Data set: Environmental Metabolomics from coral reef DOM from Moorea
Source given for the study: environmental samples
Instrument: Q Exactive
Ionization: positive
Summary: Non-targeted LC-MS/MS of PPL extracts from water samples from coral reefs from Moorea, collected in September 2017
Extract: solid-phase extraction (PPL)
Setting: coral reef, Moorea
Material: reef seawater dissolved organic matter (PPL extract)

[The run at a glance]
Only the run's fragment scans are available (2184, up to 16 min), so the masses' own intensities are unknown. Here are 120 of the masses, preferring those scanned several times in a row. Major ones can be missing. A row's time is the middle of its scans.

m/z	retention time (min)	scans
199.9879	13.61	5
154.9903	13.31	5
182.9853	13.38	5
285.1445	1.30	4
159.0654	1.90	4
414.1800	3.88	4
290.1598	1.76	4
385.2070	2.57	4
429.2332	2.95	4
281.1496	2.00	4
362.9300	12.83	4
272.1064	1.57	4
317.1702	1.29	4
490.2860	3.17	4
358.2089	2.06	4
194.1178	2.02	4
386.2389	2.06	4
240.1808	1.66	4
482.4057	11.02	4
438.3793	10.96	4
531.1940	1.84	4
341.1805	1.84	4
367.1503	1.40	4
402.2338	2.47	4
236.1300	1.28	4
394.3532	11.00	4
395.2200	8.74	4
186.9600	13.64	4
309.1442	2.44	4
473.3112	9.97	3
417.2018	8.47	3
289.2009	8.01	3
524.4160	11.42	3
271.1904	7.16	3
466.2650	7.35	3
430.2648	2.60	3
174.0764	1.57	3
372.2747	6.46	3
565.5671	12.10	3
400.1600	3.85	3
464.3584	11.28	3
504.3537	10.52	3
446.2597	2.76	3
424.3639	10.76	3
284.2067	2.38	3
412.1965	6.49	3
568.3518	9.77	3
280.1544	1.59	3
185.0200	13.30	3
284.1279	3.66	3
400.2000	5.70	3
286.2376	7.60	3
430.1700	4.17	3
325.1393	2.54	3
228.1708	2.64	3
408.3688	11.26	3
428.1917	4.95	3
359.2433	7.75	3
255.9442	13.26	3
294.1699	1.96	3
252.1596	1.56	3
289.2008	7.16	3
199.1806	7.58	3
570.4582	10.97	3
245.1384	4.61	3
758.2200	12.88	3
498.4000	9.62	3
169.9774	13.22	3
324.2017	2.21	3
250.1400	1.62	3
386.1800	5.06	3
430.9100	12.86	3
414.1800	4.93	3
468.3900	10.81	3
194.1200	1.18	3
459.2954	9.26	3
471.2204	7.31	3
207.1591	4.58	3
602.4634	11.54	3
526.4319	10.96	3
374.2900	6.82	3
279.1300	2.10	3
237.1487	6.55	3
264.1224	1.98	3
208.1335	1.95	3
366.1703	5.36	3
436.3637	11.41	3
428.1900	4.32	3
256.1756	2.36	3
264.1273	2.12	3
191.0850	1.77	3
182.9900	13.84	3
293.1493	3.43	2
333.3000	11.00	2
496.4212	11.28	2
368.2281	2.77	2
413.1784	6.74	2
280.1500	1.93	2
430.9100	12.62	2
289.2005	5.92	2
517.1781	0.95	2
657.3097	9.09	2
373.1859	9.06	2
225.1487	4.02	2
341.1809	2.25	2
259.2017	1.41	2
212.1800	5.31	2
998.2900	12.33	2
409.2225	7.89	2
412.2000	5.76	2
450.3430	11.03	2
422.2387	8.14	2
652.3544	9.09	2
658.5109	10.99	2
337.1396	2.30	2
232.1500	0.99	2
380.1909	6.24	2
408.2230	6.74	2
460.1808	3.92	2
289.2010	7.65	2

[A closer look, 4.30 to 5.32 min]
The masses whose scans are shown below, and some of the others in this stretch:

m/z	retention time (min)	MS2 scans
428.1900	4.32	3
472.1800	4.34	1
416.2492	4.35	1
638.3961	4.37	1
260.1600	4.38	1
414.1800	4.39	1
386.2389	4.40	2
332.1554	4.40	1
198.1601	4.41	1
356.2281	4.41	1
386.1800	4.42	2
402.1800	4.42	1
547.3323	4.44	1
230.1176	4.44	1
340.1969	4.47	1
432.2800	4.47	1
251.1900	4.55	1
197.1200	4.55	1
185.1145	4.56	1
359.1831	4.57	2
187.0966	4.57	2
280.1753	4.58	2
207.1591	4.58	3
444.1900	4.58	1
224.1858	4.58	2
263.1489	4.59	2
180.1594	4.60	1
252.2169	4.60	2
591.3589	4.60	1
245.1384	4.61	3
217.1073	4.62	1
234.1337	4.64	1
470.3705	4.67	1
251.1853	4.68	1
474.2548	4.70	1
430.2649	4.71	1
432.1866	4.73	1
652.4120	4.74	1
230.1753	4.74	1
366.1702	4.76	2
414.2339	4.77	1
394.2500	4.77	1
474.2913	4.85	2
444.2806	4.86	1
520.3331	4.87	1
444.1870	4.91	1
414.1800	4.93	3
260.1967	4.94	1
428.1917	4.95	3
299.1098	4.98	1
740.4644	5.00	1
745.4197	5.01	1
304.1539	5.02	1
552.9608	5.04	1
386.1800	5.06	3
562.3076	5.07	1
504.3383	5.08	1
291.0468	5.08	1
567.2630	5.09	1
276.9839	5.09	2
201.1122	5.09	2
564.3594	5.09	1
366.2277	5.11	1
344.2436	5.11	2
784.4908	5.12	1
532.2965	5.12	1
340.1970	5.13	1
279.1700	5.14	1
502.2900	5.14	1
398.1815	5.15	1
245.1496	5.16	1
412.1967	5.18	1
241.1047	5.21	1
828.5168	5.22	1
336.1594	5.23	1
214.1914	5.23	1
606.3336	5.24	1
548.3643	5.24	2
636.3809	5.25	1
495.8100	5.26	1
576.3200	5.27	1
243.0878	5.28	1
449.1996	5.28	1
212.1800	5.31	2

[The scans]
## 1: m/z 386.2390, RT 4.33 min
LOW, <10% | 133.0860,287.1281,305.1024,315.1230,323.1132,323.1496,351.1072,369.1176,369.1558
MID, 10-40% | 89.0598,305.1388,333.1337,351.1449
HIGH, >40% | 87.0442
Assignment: Ion C16H36NO9+, likely [M+NH4]+ of C16H32O9; structure open.
Fragment ions:
- 87.0442 = C4H7O2+
- 89.0598 = C4H9O2+
- 133.0860 = C6H13O3+

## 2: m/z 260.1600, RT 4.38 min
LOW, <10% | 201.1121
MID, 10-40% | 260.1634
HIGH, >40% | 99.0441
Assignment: By mass alone: 99.0441 C5H7O2+. Tentative formulas, best first: C11H22N3O4+, score 0.11.

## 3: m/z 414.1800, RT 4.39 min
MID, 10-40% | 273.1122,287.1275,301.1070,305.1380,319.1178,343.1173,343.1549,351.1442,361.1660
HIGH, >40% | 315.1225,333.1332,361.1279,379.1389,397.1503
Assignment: Likely metal adduct ion.

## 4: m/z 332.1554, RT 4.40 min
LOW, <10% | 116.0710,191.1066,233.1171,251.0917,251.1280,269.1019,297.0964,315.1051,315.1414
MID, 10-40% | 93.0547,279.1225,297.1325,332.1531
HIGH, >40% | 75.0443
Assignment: Ion C11H26NO10+, likely [M+NH4]+ of C11H22O10; structure open.
Fragment ions:
- 75.0443 = C3H7O2+
- 93.0547 = C3H9O3+
- 332.1531 = C11H26NO10+ (precursor)

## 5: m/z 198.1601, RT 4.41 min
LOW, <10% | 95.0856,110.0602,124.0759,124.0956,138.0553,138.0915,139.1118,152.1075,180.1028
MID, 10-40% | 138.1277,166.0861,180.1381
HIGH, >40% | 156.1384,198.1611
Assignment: Ion C10H20N3O+, likely [M+H]+ of C10H19N3O; structure open.
Fragment ions:
- 95.0856 = C7H11+ (C3H9N3O lost)
- 110.0602 = C6H8NO+ (C4H12N2 lost)
- 124.0759 = C7H10NO+ (C3H10N2 lost)
- 138.0915 = C8H12NO+ (C2H8N2 lost)
- 138.1277 = C9H16N+ (CH4N2O lost)
- 139.1118 = C9H15O+ (CH5N3 lost)
- 156.1384 = C9H18NO+ (CH2N2 lost)
- 198.1611 = C10H20N3O+ (precursor)

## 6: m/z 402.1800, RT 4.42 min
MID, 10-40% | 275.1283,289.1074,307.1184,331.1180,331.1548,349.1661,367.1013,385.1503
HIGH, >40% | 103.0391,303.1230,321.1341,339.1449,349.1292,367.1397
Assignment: Probably not a sample metabolite as such: calcium adduct ion, CaC17H32NO7+.

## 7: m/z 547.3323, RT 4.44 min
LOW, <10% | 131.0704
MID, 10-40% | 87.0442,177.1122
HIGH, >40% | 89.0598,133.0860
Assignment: [M+H]+ of C24H50O13, probably dodecaethylene glycol, OCCOCCOCCOCCOCCOCCOCCOCCOCCOCCOCCOCCO.
Chance of each structure for C24H50O13 [M+H]+:
- 84% dodecaethylene glycol, OCCOCCOCCOCCOCCOCCOCCOCCOCCOCCOCCOCCO
- 16% something else
Fragment ions:
- 87.0442 = C4H7O2+
- 89.0598 = C4H9O2+ (*CCOCCO)
- 133.0860 = C6H13O3+ (*CCOCCOCCO)
- 177.1122 = C8H17O4+ (*CCOCCOCCOCCO)

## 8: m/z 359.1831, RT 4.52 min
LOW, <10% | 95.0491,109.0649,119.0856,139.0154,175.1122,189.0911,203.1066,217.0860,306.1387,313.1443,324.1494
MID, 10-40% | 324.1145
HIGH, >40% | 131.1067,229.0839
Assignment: Tentative composition C19H28NaO5+. This scan alone may not settle the call.
Fragment ions:
- 95.0491 = C6H7O+
- 109.0649 = C7H9O+
- 119.0856 = C9H11+
- 131.1067 = C7H15O2+
- 175.1122 = C12H15O+ (C7H13NaO4 lost)
- 189.0911 = C12H13O2+ (C7H15NaO3 lost)
- 203.1066 = C13H15O2+ (C6H13NaO3 lost)
- 217.0860 = C13H13O3+
- 229.0839 = C12H14NaO3+ (C7H14O2 lost)

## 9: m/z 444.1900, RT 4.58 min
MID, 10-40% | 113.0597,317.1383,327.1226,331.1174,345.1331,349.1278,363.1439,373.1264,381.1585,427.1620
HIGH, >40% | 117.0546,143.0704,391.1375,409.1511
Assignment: By mass alone: 143.0704 C7H11O3+, 117.0546 C5H9O3+, 113.0597 C6H9O2+.

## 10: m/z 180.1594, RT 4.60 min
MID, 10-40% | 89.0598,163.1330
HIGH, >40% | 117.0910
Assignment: [M+NH4]+ of C8H18O3; best candidate, uncertain: Diethylene glycol diethyl ether, CCOCCOCCOCC.
Chance of each structure for C8H18O3 [M+NH4]+:
- 54% Diethylene glycol diethyl ether, CCOCCOCCOCC
- 11% 2,2-diethoxy-1-methoxypropane, CCOC(C)(COC)OCC
- 3% 1,1,2-triethoxyethane, CCOCC(OCC)OCC
- 3% 1,1-diethoxy-2-methoxypropane, CCOC(OCC)C(C)OC
- 29% something else
Fragment ions:
- 89.0598 = C4H9O2+
- 117.0910 = C6H13O2+
- 163.1330 = C8H19O3+ (NH3 lost)

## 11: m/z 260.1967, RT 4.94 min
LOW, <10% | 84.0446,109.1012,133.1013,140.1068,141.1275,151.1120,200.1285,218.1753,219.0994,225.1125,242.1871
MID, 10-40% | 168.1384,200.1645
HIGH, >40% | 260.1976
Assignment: C12H26N3O3+ fits the precursor's mass; [M+H]+ of C12H25N3O3. Structure not assigned.
Fragment ions:
- 84.0446 = C4H6NO+ (C8H20N2O2 lost)
- 109.1012 = C8H13+ (C4H13N3O3 lost)
- 133.1013 = C10H13+
- 140.1068 = C8H14NO+ (C4H12N2O2 lost)
- 141.1275 = C9H17O+ (C3H9N3O2 lost)
- 151.1120 = C10H15O+
- 168.1384 = C10H18NO+ (C2H8N2O2 lost)
- 200.1285 = C10H18NO3+ (C2H8N2 lost)
- 200.1645 = C11H22NO2+ (CH4N2O lost)
- 218.1753 = C11H24NO3+ (CH2N2 lost)
- 242.1871 = C12H24N3O2+ (H2O lost)
- 260.1976 = C12H26N3O3+ (precursor)

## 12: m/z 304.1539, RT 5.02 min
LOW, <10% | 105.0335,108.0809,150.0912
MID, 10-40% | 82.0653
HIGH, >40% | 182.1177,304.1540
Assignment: Putatively Cocaine (C17H21NO4, [M+H]+): COC(=O)C1C(OC(=O)c2ccccc2)CC2CCC1N2C Regioisomers cannot be ruled out by MS2.
Fragment ions:
- 82.0653 = C5H8N+
- 105.0335 = C7H5O+ benzoyl
- 108.0809 = C7H10N+ (C10H12O4 lost)
- 150.0912 = C9H12NO+ (C8H10O3 lost)
- 182.1177 = C10H16NO2+ (*C1CC2CCC(C1C(=O)OC)N2C)
- 304.1540 = C17H22NO4+ (precursor)

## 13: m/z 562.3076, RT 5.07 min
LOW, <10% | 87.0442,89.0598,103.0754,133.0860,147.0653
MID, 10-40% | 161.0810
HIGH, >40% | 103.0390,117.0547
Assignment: [M+NH4]+ of C23H44O14; best candidate, uncertain: COC(=O)COCCOCCOCCOCCOCCOCCOCCOCCOCCOCC(=O)O.
Chance of each structure for C23H44O14 [M+NH4]+:
- 63% COC(=O)COCCOCCOCCOCCOCCOCCOCCOCCOCCOCC(=O)O
- 37% something else
Fragment ions:
- 87.0442 = C4H7O2+
- 89.0598 = C4H9O2+
- 103.0390 = C4H7O3+
- 103.0754 = C5H11O2+
- 117.0547 = C5H9O3+
- 133.0860 = C6H13O3+
- 147.0653 = C6H11O4+
- 161.0810 = C7H13O4+

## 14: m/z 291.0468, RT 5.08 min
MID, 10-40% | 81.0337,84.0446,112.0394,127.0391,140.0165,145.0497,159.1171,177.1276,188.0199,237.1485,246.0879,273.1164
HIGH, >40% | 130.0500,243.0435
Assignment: Neutral losses: CH4S to 243.0435. By mass alone: 145.0497 C6H9O4+, 130.0500 C5H8NO3+, 127.0391 C6H7O3+, 84.0446 C4H6NO+, 81.0337 C5H5O+. Tentative formulas, best first: C10H15N2O4S2+, score 0.32.

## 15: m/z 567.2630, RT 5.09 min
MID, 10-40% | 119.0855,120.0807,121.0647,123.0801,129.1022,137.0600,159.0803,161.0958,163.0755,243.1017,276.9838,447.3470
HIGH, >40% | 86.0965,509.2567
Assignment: Appears at about the same time as scan 13, and the two masses fit one molecule, C23H44O14, as [M+NH4]+ there and [M+Na]+ here. Without that clue: By mass alone: 161.0958 C11H13O+, 137.0600 C8H9O2+, 129.1022 C6H13N2O+, 123.0801 C8H11O+, 121.0647 C8H9O+, 120.0807 C8H10N+, 119.0855 C9H11+, 86.0965 C5H12N+. Often a marker: 86.0965 (leucine or isoleucine immonium); isomers are possible.

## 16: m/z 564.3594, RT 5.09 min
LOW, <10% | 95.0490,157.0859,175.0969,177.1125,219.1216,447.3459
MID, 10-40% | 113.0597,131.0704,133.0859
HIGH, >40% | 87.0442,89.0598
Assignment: [M+NH4]+ of C24H50O13, probably dodecaethylene glycol, OCCOCCOCCOCCOCCOCCOCCOCCOCCOCCOCCOCCO. Likely class: Organooxygen compounds.
Chance of each structure for C24H50O13 [M+NH4]+:
- 86% dodecaethylene glycol, OCCOCCOCCOCCOCCOCCOCCOCCOCCOCCOCCOCCO
- 14% something else
Fragment ions:
- 87.0442 = C4H7O2+
- 89.0598 = C4H9O2+ (*CCOCCO)
- 95.0490 = C6H7O+
- 113.0597 = C6H9O2+
- 131.0704 = C6H11O3+
- 133.0859 = C6H13O3+ (*CCOCCOCCO)
- 157.0859 = C8H13O3+
- 175.0969 = C8H15O4+
- 177.1125 = C8H17O4+ (*CCOCCOCCOCCO)

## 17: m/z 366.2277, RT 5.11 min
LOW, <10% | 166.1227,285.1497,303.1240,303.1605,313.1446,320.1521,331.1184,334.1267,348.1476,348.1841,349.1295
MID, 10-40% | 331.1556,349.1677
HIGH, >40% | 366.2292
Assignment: Tentative composition C20H32NO5+. The call may need more than this one scan.

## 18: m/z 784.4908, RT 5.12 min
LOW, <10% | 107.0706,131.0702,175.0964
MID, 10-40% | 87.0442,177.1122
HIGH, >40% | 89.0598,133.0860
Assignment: [M+NH4]+ of C34H70O18, probably HO-PEG17-OH, OCCOCCOCCOCCOCCOCCOCCOCCOCCOCCOCCOCCOCCOCCOCCOCCOCCO. Likely class: Organooxygen compounds.
Chance of each structure for C34H70O18 [M+NH4]+:
- 87% HO-PEG17-OH, OCCOCCOCCOCCOCCOCCOCCOCCOCCOCCOCCOCCOCCOCCOCCOCCOCCO
- 13% something else
Fragment ions:
- 87.0442 = C4H7O2+
- 89.0598 = C4H9O2+ (*CCOCCO)
- 131.0702 = C6H11O3+
- 133.0860 = C6H13O3+ (*CCOCCOCCO)
- 177.1122 = C8H17O4+ (*CCOCCOCCOCCO)

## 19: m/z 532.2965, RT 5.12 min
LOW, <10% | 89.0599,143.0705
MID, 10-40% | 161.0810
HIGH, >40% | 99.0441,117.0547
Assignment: [M+NH4]+ of C22H42O13; a weak lead is O=C(O)CCOCCOCCOCCOCCOCCOCCOCCOCCOCCC(=O)O or something close to it. Likely class: Carboxylic acids and derivatives.
Chance of each structure for C22H42O13 [M+NH4]+:
- 38% O=C(O)CCOCCOCCOCCOCCOCCOCCOCCOCCOCCC(=O)O
- 5% O=C(CCOCCC(=O)OCCOCCOCCOCCO)OCCOCCOCCOCCO (in silico)
- 57% something else
Fragment ions:
- 89.0599 = C4H9O2+
- 99.0441 = C5H7O2+
- 117.0547 = C5H9O3+
- 161.0810 = C7H13O4+

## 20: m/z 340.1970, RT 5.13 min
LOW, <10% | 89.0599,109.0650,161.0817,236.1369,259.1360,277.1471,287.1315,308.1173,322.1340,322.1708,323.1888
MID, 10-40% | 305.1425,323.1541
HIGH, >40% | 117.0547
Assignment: Tentative composition C14H30NO8+.
Fragment ions:
- 89.0599 = C4H9O2+
- 109.0650 = C7H9O+
- 117.0547 = C5H9O3+
- 161.0817 = C7H13O4+ (C7H17NO4 lost)

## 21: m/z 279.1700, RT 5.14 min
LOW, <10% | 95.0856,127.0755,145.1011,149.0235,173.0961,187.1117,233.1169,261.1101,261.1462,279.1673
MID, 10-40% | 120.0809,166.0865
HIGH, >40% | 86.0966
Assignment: [M+H]+ of C15H22N2O3; a weak lead is H-Leu-Phe-OH, CC(C)CC(N)C(=O)NC(Cc1ccccc1)C(=O)O or something close to it.
Chance of each structure for C15H22N2O3 [M+H]+:
- 13% H-Leu-Phe-OH, CC(C)CC(N)C(=O)NC(Cc1ccccc1)C(=O)O
- 7% H-Ile-Phe, CCC(C)C(N)C(=O)NC(Cc1ccccc1)C(=O)O
- 80% something else
Fragment ions:
- 86.0966 = C5H12N+ (C10H11NO3 lost)
- 95.0856 = C7H11+ (C8H12N2O3 lost)
- 120.0809 = C8H10N+ (C7H13NO3 lost)
- 127.0755 = C7H11O2+ (C8H12N2O lost)
- 166.0865 = C9H12NO2+ (C6H11NO lost)
- 233.1169 = C14H17O3+ (CH6N2 lost)
- 279.1673 = C15H23N2O3+ (precursor)

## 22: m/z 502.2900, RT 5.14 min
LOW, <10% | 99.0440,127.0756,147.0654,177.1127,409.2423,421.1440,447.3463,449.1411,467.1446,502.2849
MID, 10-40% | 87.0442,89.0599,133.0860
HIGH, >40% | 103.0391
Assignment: By mass alone: 147.0654 C6H11O4+, 133.0860 C6H13O3+, 127.0756 C7H11O2+, 103.0391 C4H7O3+, 99.0440 C5H7O2+, 89.0599 C4H9O2+, 87.0442 C4H7O2+. Often a marker: 133.0860 (polyethylene glycol unit), 89.0599 (polyethylene glycol unit); isomers are possible. Tentative formulas, best first: C23H46NNaO7P+, score 0.11.

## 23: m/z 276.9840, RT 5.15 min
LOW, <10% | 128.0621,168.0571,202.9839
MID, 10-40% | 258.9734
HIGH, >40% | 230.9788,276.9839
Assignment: Likely inorganic or metal-containing ion.

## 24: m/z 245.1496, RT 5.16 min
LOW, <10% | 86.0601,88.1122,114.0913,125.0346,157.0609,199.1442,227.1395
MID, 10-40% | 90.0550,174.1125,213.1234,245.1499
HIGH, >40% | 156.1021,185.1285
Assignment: Ion C11H21N2O4+, likely [M+H]+ of C11H20N2O4; structure open.
Fragment ions:
- 86.0601 = C4H8NO+ (C7H13NO3 lost)
- 90.0550 = C3H8NO2+ (C8H13NO2 lost)
- 114.0913 = C6H12NO+ (C5H9NO3 lost)
- 156.1021 = C8H14NO2+ (C3H7NO2 lost)
- 157.0609 = C6H9N2O3+ (C5H12O lost)
- 174.1125 = C8H16NO3+ (C3H5NO lost)
- 185.1285 = C9H17N2O2+ (C2H4O2 lost)
- 199.1442 = C10H19N2O2+ (CH2O2 lost)
- 213.1234 = C10H17N2O3+ (CH4O lost)
- 227.1395 = C11H19N2O3+ (H2O lost)
- 245.1499 = C11H21N2O4+ (precursor)

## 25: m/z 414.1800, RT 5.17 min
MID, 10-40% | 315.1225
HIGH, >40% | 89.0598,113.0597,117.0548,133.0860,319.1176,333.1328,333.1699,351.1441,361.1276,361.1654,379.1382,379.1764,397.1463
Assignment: Likely metal adduct ion. This scan alone may not settle the call.

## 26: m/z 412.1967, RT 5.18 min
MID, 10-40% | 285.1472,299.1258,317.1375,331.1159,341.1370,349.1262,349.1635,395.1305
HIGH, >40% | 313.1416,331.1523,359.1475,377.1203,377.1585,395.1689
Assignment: The ion is C20H30NO8+. This scan alone may not settle the call.

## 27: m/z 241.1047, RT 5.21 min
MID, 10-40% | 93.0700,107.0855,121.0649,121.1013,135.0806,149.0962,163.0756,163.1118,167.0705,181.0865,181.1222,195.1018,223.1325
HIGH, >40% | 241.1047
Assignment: Ion C10H18NaO5+, likely [M+Na]+ of C10H18O5; structure open.
Fragment ions:
- 93.0700 = C7H9+
- 107.0855 = C8H11+
- 121.0649 = C8H9O+
- 121.1013 = C9H13+
- 135.0806 = C9H11O+
- 149.0962 = C10H13O+
- 163.0756 = C10H11O2+
- 167.0705 = C9H11O3+
- 181.0865 = C10H13O3+
- 241.1047 = C10H18NaO5+ (precursor)

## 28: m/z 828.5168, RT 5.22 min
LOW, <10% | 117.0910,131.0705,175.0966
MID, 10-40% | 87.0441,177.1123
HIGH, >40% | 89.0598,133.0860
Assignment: [M+NH4]+ of C36H74O19, probably OCCOCCOCCOCCOCCOCCOCCOCCOCCOCCOCCOCCOCCOCCOCCOCCOCCOCCO.
Chance of each structure for C36H74O19 [M+NH4]+:
- 70% OCCOCCOCCOCCOCCOCCOCCOCCOCCOCCOCCOCCOCCOCCOCCOCCOCCOCCO
- 30% something else
Fragment ions:
- 87.0441 = C4H7O2+
- 89.0598 = C4H9O2+ (*CCOCCO)
- 131.0705 = C6H11O3+
- 133.0860 = C6H13O3+ (*CCOCCOCCO)
- 175.0966 = C8H15O4+
- 177.1123 = C8H17O4+ (*CCOCCOCCOCCO)

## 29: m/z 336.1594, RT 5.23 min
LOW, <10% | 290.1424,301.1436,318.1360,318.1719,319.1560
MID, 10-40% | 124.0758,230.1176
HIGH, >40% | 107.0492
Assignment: [M+H]+ of C21H21NO3; a weak lead is 2-[[bis[(2-hydroxyphenyl)methyl]amino]methyl]phenol, Oc1ccccc1CN(Cc1ccccc1O)Cc1ccccc1O or something close to it.
Chance of each structure for C21H21NO3 [M+H]+:
- 28% 2-[[bis[(2-hydroxyphenyl)methyl]amino]methyl]phenol, Oc1ccccc1CN(Cc1ccccc1O)Cc1ccccc1O
- 72% something else
Fragment ions:
- 107.0492 = C7H7O+
- 124.0758 = C7H10NO+
- 230.1176 = C14H16NO2+ (C7H6O lost)

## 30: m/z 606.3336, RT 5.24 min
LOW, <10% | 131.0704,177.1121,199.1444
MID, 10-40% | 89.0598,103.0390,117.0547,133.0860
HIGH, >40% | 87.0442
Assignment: [M+NH4]+ of C25H48O15; best candidate, uncertain: COC(=O)COCCOCCOCCOCCOCCOCCOCCOCCOCCOCCOCC(=O)O. This scan alone may not settle the call.
Chance of each structure for C25H48O15 [M+NH4]+:
- 63% COC(=O)COCCOCCOCCOCCOCCOCCOCCOCCOCCOCCOCC(=O)O
- 37% something else
Fragment ions:
- 87.0442 = C4H7O2+
- 89.0598 = C4H9O2+
- 103.0390 = C4H7O3+
- 117.0547 = C5H9O3+
- 131.0704 = C6H11O3+
- 133.0860 = C6H13O3+
- 177.1121 = C8H17O4+

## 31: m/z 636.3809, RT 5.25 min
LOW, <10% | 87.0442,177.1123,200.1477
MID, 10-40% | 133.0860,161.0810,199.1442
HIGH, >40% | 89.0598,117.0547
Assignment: [M+NH4]+ of C27H54O15, probably COC(=O)COCCOCCOCCOCCOCCOCCOCCOCCOCCOCCOCCOCCO.
Chance of each structure for C27H54O15 [M+NH4]+:
- 73% COC(=O)COCCOCCOCCOCCOCCOCCOCCOCCOCCOCCOCCOCCO
- 6% O=C(O)CCOCCOCCOCCOCCOCCOCCOCCOCCOCCOCCOCCOCCO
- 21% something else
Fragment ions:
- 87.0442 = C4H7O2+
- 89.0598 = C4H9O2+ (*CCOCCO)
- 117.0547 = C5H9O3+
- 133.0860 = C6H13O3+ (*CCOCCOCCO)
- 161.0810 = C7H13O4+
- 177.1123 = C8H17O4+ (*CCOCCOCCOCCO)

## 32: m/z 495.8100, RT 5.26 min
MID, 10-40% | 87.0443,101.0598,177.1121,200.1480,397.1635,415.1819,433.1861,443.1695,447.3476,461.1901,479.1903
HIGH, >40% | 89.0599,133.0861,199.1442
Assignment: By mass alone: 133.0861 C6H13O3+, 101.0598 C5H9O2+, 89.0599 C4H9O2+, 87.0443 C4H7O2+. Often a marker: 133.0861 (polyethylene glycol unit), 89.0599 (polyethylene glycol unit); isomers are possible.

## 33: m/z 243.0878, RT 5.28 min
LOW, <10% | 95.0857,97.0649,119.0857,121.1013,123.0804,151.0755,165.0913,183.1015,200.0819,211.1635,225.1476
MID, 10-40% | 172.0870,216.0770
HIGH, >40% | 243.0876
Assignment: Likely lumichrome, Cc1cc2nc3[nH]c(=O)[nH]c(=O)c3nc2cc1C or a close isomer (C12H10N4O2, [M+H]+). Likely class: Pteridines and derivatives.
Chance of each structure for C12H10N4O2 [M+H]+:
- 36% lumichrome, Cc1cc2nc3[nH]c(=O)[nH]c(=O)c3nc2cc1C
- 7% 8,9-dimethyl-1H-pyrimido[5,4-c]cinnoline-2,4-dione, Cc1cc2nnc3c(=O)[nH]c(=O)[nH]c3c2cc1C
- 57% something else
Fragment ions:
- 119.0857 = C9H11+ (C3N4O2 lost)
- 172.0870 = C10H10N3+ (C2HNO2 lost)
- 200.0819 = C11H10N3O+ (HNCO lost)
- 216.0770 = C11H10N3O2+ (HCN lost)
- 243.0876 = C12H11N4O2+ (precursor)

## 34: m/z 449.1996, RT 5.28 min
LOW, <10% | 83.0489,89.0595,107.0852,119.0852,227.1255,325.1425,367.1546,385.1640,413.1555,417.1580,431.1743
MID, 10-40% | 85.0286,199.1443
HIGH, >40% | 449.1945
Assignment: By mass alone: 119.0852 C9H11+, 107.0852 C8H11+, 89.0595 C4H9O2+, 85.0286 C4H5O2+, 83.0489 C5H7O+. Often a marker: 89.0595 (polyethylene glycol unit); isomers are possible.

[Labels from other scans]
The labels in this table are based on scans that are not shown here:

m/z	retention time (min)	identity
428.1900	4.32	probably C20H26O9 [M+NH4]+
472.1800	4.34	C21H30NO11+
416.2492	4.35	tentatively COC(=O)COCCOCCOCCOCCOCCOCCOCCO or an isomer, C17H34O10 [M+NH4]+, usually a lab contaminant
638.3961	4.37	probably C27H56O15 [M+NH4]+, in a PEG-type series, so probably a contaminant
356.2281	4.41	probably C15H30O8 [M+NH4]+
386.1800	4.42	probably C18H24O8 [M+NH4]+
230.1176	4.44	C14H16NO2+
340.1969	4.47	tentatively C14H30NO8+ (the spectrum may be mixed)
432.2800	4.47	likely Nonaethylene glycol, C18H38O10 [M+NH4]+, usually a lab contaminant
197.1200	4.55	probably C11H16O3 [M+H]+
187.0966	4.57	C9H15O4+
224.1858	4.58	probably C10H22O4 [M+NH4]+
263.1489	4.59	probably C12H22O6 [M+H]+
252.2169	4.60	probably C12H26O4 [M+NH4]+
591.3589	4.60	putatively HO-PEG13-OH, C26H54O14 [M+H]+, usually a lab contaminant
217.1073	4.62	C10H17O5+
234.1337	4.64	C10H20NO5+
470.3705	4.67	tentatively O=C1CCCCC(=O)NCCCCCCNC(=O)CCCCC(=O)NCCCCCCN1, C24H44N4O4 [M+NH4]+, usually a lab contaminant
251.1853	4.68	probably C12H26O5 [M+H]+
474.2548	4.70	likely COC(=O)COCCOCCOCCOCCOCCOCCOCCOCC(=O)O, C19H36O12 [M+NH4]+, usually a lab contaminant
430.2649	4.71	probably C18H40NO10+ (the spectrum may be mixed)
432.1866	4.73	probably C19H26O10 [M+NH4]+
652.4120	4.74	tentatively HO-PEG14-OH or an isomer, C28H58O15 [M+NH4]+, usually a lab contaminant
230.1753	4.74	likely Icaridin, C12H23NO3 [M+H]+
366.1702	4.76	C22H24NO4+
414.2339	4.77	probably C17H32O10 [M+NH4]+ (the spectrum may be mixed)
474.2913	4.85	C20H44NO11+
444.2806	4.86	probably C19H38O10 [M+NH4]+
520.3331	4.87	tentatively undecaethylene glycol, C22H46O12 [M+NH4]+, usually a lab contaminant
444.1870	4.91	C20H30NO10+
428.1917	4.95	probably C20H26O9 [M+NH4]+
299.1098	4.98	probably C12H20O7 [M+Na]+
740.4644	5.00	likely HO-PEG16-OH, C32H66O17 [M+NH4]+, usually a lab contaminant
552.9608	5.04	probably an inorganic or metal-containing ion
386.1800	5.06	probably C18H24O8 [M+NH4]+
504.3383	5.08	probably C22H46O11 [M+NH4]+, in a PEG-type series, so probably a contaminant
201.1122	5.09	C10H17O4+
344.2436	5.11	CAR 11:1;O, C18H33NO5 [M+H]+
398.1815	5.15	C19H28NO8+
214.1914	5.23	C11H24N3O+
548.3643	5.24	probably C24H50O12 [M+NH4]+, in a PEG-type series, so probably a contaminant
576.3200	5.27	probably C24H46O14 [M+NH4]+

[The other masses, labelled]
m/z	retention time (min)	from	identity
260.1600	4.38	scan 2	unknown
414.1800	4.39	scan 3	probably a metal adduct ion
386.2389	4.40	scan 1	probably C16H32O9 [M+NH4]+
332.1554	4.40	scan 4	probably C11H22O10 [M+NH4]+
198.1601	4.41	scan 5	probably C10H19N3O [M+H]+
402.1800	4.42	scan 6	probably a calcium adduct ion
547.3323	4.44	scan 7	likely dodecaethylene glycol, C24H50O13 [M+H]+, usually a lab contaminant
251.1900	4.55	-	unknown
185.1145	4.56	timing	probably [M+Na]+ of the molecule that gives 180.1594 (tentatively Diethylene glycol diethyl ether), usually a lab contaminant
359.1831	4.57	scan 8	tentatively C19H28NaO5+
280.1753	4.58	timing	probably [M+NH4]+ of the molecule that gives 263.1489 (C12H22O6)
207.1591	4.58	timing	probably [M+H]+ of the molecule that gives 224.1858 (C10H22O4)
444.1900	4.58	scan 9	unknown
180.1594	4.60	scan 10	tentatively Diethylene glycol diethyl ether, C8H18O3 [M+NH4]+, usually a lab contaminant
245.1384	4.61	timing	probably [M+H-H2O]+ of the molecule that gives 263.1489 (C12H22O6)
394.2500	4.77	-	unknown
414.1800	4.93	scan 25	probably a metal adduct ion
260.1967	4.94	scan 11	probably C12H25N3O3 [M+H]+
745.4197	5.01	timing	probably [M+Na]+ of the molecule that gives 740.4644 (likely HO-PEG16-OH), usually a lab contaminant
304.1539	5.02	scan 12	putatively Cocaine, C17H21NO4 [M+H]+
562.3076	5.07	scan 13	tentatively COC(=O)COCCOCCOCCOCCOCCOCCOCCOCCOCCOCC(=O)O, C23H44O14 [M+NH4]+, usually a lab contaminant
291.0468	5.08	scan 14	unknown
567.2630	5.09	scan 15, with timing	probably [M+Na]+ of the molecule that gives 562.3076 (tentatively COC(=O)COCCOCCOCCOCCOCCOCCOCCOCCOCCOCC(=O)O), usually a lab contaminant
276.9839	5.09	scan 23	probably an inorganic or metal-containing ion
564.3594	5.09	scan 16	likely dodecaethylene glycol, C24H50O13 [M+NH4]+, usually a lab contaminant
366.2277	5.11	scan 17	tentatively C20H32NO5+
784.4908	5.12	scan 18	likely HO-PEG17-OH, C34H70O18 [M+NH4]+, usually a lab contaminant
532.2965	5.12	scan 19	tentatively O=C(O)CCOCCOCCOCCOCCOCCOCCOCCOCCOCCC(=O)O or an isomer, C22H42O13 [M+NH4]+, usually a lab contaminant
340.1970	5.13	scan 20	tentatively C14H30NO8+
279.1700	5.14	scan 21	tentatively H-Leu-Phe-OH or an isomer, C15H22N2O3 [M+H]+
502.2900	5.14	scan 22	unknown
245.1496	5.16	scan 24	probably C11H20N2O4 [M+H]+
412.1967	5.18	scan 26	probably C20H30NO8+
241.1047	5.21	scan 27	probably C10H18O5 [M+Na]+
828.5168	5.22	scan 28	likely OCCOCCOCCOCCOCCOCCOCCOCCOCCOCCOCCOCCOCCOCCOCCOCCOCCOCCO, C36H74O19 [M+NH4]+, usually a lab contaminant
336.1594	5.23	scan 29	tentatively 2-[[bis[(2-hydroxyphenyl)methyl]amino]methyl]phenol or an isomer, C21H21NO3 [M+H]+
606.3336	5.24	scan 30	tentatively COC(=O)COCCOCCOCCOCCOCCOCCOCCOCCOCCOCCOCC(=O)O, C25H48O15 [M+NH4]+, usually a lab contaminant
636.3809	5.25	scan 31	likely COC(=O)COCCOCCOCCOCCOCCOCCOCCOCCOCCOCCOCCOCCO, C27H54O15 [M+NH4]+, usually a lab contaminant
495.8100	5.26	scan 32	unknown
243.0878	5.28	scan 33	likely lumichrome or an isomer, C12H10N4O2 [M+H]+
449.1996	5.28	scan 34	unknown
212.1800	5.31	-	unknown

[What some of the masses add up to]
- At 4.58 min, 2 masses probably come from one molecule, C10H22O4: 224.1858 [M+NH4]+ and 207.1591 [M+H]+.
- At 4.59 min, 3 masses probably come from one molecule, C12H22O6: 263.1489 [M+H]+, 280.1753 [M+NH4]+ and 245.1384 [M+H-H2O]+.
- At 4.60 min, 2 masses probably come from one molecule, tentatively Diethylene glycol diethyl ether (C8H18O3), usually a lab contaminant: 180.1594 [M+NH4]+ and 185.1145 [M+Na]+.
- At 5.00 min, 2 masses probably come from one molecule, likely HO-PEG16-OH (C32H66O17), usually a lab contaminant: 740.4644 [M+NH4]+ and 745.4197 [M+Na]+.
- At 5.07 min, 2 masses probably come from one molecule, tentatively COC(=O)COCCOCCOCCOCCOCCOCCOCCOCCOCCOCC(=O)O (C23H44O14), usually a lab contaminant: 562.3076 [M+NH4]+ and 567.2630 [M+Na]+.